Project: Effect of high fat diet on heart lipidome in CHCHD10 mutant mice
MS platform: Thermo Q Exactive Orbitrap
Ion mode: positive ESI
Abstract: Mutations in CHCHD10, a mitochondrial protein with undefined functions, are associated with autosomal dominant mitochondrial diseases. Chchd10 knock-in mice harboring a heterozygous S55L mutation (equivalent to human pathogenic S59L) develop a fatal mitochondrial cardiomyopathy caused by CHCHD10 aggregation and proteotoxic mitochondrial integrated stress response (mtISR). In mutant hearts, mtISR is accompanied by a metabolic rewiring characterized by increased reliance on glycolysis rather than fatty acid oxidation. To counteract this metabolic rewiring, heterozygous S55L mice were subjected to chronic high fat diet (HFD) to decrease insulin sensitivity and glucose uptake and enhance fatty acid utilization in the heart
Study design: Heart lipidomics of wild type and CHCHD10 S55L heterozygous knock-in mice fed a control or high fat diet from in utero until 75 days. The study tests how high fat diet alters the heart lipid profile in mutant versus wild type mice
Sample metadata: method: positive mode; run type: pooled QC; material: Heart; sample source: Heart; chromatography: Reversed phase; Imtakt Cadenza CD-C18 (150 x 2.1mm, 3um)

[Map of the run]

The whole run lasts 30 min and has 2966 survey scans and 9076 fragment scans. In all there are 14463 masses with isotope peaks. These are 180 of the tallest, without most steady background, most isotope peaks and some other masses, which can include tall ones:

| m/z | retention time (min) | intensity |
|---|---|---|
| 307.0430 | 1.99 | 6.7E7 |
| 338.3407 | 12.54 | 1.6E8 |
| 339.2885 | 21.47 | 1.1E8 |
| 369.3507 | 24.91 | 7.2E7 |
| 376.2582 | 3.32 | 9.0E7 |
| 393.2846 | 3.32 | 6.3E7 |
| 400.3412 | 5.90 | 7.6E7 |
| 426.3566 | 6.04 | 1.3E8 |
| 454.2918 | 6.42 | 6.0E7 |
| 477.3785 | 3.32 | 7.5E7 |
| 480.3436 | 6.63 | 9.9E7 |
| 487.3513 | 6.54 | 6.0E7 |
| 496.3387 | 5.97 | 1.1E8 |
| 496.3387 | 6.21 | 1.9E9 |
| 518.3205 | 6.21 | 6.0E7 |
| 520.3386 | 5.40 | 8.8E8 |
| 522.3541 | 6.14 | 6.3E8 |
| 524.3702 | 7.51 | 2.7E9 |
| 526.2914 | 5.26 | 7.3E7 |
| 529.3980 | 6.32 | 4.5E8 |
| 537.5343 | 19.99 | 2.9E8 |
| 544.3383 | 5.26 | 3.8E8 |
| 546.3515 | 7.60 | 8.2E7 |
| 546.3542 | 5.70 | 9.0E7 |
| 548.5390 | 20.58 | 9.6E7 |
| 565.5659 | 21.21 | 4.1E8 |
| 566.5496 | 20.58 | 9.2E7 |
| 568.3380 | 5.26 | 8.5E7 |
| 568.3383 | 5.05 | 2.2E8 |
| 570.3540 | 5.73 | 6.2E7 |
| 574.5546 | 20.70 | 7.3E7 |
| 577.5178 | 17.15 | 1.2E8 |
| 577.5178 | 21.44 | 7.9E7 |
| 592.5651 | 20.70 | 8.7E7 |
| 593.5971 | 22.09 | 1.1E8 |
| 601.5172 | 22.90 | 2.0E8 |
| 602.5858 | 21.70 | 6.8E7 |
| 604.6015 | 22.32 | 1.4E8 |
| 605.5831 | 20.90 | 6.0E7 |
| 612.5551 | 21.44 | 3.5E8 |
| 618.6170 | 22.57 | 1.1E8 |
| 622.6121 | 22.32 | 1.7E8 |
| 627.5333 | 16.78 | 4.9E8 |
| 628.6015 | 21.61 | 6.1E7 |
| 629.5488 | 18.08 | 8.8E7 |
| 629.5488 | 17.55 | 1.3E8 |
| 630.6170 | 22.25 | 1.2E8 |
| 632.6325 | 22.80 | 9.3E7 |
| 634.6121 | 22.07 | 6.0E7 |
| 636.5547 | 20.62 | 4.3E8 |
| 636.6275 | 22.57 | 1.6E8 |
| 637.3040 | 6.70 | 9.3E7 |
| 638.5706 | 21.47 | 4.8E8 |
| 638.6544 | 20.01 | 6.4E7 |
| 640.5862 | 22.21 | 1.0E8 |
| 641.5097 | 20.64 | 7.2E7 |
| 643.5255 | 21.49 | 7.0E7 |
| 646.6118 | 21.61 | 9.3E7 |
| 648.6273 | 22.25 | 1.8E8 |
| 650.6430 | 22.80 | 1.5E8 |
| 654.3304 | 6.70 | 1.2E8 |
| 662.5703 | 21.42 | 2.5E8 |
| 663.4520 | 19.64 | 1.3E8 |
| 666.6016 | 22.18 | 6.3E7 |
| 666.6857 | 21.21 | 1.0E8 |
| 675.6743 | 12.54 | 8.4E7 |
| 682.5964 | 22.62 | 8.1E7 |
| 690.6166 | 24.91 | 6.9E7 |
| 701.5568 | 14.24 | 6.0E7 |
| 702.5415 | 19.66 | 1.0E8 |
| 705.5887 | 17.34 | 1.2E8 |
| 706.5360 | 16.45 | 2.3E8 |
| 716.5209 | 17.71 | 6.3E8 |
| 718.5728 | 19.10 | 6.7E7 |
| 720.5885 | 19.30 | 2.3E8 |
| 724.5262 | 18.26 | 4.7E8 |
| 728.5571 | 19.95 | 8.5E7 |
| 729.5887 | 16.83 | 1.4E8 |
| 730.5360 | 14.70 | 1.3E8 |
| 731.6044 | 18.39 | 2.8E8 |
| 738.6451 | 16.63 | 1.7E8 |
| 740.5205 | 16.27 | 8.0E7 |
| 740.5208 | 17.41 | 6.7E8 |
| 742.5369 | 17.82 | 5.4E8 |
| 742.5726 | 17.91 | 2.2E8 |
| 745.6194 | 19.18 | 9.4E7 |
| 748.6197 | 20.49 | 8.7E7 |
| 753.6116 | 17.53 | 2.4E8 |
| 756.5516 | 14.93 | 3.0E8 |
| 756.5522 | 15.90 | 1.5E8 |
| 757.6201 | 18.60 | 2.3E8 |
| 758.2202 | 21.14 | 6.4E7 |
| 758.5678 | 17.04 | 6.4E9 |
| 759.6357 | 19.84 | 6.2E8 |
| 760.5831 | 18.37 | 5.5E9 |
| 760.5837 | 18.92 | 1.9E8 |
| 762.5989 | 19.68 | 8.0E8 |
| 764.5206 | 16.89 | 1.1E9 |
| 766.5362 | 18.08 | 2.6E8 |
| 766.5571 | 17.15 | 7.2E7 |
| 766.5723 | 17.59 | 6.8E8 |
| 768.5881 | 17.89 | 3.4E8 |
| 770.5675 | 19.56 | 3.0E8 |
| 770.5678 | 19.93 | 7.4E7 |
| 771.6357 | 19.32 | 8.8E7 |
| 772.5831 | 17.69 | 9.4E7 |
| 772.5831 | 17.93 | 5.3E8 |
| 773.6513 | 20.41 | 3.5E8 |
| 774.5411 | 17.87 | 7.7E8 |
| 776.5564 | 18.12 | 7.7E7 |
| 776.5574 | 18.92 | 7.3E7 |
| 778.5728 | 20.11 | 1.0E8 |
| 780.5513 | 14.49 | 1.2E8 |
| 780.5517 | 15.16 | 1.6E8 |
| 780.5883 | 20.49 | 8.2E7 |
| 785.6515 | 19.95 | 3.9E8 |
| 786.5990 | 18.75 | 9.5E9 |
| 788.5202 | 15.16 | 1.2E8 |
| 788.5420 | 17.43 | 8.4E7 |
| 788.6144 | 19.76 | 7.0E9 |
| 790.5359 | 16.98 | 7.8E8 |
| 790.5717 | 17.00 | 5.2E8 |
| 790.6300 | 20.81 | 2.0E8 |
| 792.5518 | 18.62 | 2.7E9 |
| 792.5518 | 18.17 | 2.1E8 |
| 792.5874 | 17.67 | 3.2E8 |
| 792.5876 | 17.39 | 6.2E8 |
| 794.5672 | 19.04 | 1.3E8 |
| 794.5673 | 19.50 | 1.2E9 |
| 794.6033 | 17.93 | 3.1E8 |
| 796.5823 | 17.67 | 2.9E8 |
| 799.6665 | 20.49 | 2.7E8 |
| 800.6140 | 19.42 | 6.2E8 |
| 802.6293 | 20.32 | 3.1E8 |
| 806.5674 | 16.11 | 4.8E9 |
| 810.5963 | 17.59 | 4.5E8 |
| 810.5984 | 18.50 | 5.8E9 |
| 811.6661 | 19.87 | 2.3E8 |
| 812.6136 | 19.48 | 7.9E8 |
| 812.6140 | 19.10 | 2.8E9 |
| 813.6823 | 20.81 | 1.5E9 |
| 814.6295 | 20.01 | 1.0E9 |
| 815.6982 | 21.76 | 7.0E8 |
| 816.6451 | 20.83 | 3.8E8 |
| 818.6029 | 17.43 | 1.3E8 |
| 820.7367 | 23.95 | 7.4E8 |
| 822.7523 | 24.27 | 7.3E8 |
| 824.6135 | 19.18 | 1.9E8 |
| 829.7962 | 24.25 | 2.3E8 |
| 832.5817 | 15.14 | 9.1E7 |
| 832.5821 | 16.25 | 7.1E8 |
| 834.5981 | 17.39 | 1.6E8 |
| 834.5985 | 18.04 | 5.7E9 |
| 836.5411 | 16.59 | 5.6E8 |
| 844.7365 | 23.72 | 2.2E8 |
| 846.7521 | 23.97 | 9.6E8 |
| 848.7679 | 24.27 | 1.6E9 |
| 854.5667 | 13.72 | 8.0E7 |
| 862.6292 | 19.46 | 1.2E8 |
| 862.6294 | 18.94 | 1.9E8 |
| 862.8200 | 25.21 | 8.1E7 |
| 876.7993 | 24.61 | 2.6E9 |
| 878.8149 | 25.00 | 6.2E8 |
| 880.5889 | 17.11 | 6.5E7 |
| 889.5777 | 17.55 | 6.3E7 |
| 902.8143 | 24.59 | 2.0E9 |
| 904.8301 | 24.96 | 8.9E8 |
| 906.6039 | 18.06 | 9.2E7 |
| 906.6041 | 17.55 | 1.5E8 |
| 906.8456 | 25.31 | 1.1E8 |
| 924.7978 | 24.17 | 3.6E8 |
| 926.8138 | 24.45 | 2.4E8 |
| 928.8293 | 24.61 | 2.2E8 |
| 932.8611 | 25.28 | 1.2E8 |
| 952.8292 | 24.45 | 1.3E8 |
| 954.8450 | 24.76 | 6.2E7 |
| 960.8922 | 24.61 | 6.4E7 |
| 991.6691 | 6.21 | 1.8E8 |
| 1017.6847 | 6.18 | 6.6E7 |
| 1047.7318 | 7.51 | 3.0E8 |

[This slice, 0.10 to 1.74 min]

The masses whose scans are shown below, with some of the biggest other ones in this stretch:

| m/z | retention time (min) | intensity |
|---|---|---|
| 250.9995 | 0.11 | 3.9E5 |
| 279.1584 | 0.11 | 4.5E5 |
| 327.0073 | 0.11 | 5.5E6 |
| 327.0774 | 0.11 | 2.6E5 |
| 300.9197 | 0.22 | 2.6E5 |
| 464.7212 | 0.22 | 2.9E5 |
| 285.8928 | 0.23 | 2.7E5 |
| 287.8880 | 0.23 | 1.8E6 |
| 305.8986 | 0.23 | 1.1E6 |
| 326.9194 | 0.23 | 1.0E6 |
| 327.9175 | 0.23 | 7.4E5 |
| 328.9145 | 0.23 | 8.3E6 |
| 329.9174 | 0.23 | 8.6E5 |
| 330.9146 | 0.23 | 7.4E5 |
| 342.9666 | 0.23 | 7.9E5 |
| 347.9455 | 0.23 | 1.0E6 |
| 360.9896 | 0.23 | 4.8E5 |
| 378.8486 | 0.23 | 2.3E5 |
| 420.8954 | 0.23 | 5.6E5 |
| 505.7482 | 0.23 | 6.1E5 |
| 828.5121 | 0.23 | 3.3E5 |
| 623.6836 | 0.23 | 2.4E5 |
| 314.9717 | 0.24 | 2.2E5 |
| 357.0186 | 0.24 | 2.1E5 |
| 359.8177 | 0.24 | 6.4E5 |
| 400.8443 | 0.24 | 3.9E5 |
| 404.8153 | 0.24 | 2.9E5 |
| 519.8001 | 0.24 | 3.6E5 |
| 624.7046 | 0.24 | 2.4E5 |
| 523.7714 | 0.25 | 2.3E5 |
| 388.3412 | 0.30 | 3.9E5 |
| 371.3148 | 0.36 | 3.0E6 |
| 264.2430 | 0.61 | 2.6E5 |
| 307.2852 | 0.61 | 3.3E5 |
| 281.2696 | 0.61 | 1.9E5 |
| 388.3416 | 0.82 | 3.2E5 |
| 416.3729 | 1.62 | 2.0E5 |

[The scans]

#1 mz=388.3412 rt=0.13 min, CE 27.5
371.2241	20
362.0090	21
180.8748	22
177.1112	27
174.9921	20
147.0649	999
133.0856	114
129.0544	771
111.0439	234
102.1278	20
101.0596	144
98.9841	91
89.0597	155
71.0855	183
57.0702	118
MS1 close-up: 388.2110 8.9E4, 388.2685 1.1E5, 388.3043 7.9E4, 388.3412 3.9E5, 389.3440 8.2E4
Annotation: Di(2-ethylhexyl) adipate, CCCCC(CC)COC(=O)CCCCC(=O)OCC(CC)CCCC or a close isomer (C22H42O4, [M+NH4]+). Class: Fatty Acyls.
Candidates for C22H42O4 [M+NH4]+, with the chance of each:
- Di(2-ethylhexyl) adipate, CCCCC(CC)COC(=O)CCCCC(=O)OCC(CC)CCCC: 46%
- other: 54%
Fragment ions:
- 57.0702 C4H9+
- 71.0855 C5H11+
- 101.0596 C5H9O2+
- 111.0439 C6H7O2+
- 129.0544 C6H9O3+
- 147.0649 C6H11O4+

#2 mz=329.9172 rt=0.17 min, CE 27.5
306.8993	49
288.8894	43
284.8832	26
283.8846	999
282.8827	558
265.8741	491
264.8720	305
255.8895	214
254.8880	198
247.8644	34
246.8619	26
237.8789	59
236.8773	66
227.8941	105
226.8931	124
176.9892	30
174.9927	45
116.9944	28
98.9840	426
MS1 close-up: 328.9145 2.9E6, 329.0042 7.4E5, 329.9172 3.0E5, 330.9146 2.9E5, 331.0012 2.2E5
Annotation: Likely inorganic or metal-containing ion.

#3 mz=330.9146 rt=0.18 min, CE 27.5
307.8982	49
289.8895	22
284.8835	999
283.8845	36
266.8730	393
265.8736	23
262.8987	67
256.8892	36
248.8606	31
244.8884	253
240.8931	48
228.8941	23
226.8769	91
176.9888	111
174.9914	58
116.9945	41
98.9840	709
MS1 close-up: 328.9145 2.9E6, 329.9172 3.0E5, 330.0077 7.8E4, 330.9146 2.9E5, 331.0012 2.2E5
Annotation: Likely inorganic or metal-containing ion. The spectrum may be mixed.

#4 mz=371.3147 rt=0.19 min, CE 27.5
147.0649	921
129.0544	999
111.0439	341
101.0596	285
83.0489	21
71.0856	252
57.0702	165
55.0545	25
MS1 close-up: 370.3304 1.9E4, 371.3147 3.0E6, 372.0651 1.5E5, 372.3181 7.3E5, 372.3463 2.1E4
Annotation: Neutral formula C22H42O4 ([M+H]+); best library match Di(2-ethylhexyl) adipate, SMILES CCCCC(CC)COC(=O)CCCCC(=O)OCC(CC)CCCC.
Fragment ions:
- 55.0545 C4H7+
- 57.0702 C4H9+
- 71.0856 C5H11+
- 101.0596 C5H9O2+
- 111.0439 C6H7O2+
- 129.0544 C6H9O3+
- 147.0649 C6H11O4+

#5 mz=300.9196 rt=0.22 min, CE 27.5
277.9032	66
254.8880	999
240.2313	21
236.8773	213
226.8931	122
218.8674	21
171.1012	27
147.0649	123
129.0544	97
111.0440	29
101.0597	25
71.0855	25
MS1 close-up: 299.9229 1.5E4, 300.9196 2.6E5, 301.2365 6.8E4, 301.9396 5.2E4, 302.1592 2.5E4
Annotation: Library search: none. Formula: undetermined.

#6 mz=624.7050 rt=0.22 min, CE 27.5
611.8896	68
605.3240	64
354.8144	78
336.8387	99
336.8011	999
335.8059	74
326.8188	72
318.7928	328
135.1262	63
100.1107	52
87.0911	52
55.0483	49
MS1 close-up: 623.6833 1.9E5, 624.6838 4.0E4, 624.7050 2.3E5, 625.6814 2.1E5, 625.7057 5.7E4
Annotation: Likely inorganic or metal-containing ion.

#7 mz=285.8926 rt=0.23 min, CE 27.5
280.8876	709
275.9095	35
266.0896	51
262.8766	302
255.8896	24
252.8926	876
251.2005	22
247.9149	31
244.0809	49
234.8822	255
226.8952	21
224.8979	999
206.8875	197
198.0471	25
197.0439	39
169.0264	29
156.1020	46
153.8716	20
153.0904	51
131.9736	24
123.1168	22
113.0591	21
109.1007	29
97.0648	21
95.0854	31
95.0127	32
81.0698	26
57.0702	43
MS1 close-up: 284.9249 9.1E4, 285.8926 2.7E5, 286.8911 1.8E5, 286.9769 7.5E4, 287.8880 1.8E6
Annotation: Likely inorganic or metal-containing ion.

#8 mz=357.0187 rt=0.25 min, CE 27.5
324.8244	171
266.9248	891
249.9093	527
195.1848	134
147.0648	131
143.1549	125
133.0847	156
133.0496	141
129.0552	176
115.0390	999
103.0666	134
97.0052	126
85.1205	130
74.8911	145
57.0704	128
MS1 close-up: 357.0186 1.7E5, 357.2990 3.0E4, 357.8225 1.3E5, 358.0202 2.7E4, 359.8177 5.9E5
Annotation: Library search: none. Formula: undetermined. Low-mass fragments fit 133.0496 C5H9O4+, 115.0390 C5H7O3+, 57.0704 C4H9+.

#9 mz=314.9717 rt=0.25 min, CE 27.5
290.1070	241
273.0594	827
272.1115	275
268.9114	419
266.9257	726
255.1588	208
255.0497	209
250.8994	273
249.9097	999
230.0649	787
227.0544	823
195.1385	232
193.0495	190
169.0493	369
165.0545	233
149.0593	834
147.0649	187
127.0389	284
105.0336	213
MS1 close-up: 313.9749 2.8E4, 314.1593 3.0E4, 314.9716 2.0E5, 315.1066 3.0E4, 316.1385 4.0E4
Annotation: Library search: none. Formula: undetermined.

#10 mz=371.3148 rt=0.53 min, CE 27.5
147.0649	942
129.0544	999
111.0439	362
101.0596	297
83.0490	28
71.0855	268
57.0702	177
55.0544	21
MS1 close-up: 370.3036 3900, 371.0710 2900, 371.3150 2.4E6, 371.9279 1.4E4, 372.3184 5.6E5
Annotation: [M+H]+ of Di(2-ethylhexyl) adipate (C22H42O4); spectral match. CCCCC(CC)COC(=O)CCCCC(=O)OCC(CC)CCCC.
Fragment ions:
- 55.0544 C4H7+
- 57.0702 C4H9+
- 71.0855 C5H11+
- 101.0596 C5H9O2+
- 111.0439 C6H7O2+
- 129.0544 C6H9O3+
- 147.0649 C6H11O4+

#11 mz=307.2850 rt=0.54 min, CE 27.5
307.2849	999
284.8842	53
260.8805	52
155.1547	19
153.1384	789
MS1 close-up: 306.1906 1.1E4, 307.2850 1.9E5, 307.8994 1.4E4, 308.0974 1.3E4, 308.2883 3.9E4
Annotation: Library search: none. Tentative formulas, best first: C18H35N4+, score 0.26. Low-mass fragments fit 153.1384 C9H17N2+.

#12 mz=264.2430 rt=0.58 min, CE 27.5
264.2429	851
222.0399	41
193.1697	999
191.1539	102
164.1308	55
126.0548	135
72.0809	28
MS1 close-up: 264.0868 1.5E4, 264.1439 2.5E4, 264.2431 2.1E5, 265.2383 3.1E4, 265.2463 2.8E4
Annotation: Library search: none. Tentative formulas, best first: C16H30N3+, score 0.85. Top candidate: [M+H]+ of C16H29N3. Assuming C16H30N3+: assigned ions: 193.1697 C12H21N2+, 191.1539 C12H19N2+.

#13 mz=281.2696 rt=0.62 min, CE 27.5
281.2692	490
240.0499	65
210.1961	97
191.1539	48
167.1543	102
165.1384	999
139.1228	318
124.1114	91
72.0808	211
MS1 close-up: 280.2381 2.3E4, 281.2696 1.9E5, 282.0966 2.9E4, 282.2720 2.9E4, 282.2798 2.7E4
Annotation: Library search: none. Tentative formulas, best first: C16H33N4+, score 0.87. Top candidate: [M+H]+ of C16H32N4. Assuming C16H33N4+: assigned product ions: 210.1961 C12H24N3+, 167.1543 C10H19N2+, 165.1384 C10H17N2+, 139.1228 C8H15N2+, 124.1114 C8H14N+, 72.0808 C4H10N+.

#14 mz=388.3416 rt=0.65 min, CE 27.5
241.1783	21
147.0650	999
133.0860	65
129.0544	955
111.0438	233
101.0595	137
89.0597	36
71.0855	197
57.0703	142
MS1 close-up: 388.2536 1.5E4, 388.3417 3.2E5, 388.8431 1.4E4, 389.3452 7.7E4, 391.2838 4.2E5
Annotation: Ion formula C22H46NO4+; adduct and structure open. Class: Fatty Acyls.
Fragment ions:
- 57.0703 C4H9+
- 71.0855 C5H11+
- 101.0595 C5H9O2+
- 111.0438 C6H7O2+
- 129.0544 C6H9O3+
- 147.0650 C6H11O4+

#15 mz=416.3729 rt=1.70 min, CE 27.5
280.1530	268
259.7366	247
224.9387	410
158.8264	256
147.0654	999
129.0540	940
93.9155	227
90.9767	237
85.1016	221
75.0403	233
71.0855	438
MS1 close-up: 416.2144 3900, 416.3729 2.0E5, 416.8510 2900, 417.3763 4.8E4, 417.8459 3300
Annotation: C24H50NO4+; most likely C24H46O4 as [M+NH4]+. No structure assigned. Class: Fatty Acyls.
Fragment ions:
- 71.0855 C5H11+
- 85.1016 C6H13+
- 129.0540 C6H9O3+
- 147.0654 C6H11O4+

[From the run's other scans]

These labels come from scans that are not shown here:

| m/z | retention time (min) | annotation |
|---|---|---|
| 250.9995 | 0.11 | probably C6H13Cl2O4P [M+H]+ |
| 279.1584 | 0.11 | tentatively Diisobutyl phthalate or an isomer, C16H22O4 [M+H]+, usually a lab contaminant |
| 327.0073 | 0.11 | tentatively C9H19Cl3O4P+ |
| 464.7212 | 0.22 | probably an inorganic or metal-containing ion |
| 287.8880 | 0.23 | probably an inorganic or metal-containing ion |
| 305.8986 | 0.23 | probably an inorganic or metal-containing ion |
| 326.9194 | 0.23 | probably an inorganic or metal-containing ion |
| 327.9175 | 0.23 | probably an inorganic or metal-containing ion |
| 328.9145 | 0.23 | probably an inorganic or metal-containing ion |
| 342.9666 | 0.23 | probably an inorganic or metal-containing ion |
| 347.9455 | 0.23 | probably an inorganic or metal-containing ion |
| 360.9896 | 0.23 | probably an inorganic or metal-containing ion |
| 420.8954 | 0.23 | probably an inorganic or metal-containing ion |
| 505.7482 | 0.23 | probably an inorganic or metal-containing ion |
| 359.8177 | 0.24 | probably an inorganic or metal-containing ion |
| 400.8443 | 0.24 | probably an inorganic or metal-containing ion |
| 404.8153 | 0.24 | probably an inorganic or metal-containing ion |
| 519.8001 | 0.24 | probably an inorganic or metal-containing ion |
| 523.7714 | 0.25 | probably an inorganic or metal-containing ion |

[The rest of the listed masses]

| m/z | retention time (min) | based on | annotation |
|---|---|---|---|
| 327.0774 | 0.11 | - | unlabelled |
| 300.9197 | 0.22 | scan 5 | unlabelled |
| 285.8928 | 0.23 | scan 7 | probably an inorganic or metal-containing ion |
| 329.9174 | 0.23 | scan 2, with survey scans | probably an isotope peak of 328.9145 |
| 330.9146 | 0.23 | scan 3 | probably an inorganic or metal-containing ion |
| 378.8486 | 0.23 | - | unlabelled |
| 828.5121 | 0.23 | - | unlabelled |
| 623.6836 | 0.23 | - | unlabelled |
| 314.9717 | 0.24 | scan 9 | unlabelled |
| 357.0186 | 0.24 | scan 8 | unlabelled |
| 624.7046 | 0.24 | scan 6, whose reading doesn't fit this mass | unlabelled |
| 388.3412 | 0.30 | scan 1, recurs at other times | Di(2-ethylhexyl) adipate or an isomer, C22H42O4 [M+NH4]+, usually a lab contaminant (perhaps background, or a peak's tail) |
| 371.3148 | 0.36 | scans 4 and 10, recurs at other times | putatively Di(2-ethylhexyl) adipate, C22H42O4 [M+H]+, usually a lab contaminant (perhaps background, or a peak's tail) |
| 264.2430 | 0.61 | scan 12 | unlabelled |
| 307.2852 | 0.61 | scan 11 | unlabelled |
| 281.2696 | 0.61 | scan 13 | unlabelled |
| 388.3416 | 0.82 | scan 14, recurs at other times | C22H46NO4+ (perhaps background, or a peak's tail) |
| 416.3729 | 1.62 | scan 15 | probably C24H46O4 [M+NH4]+ |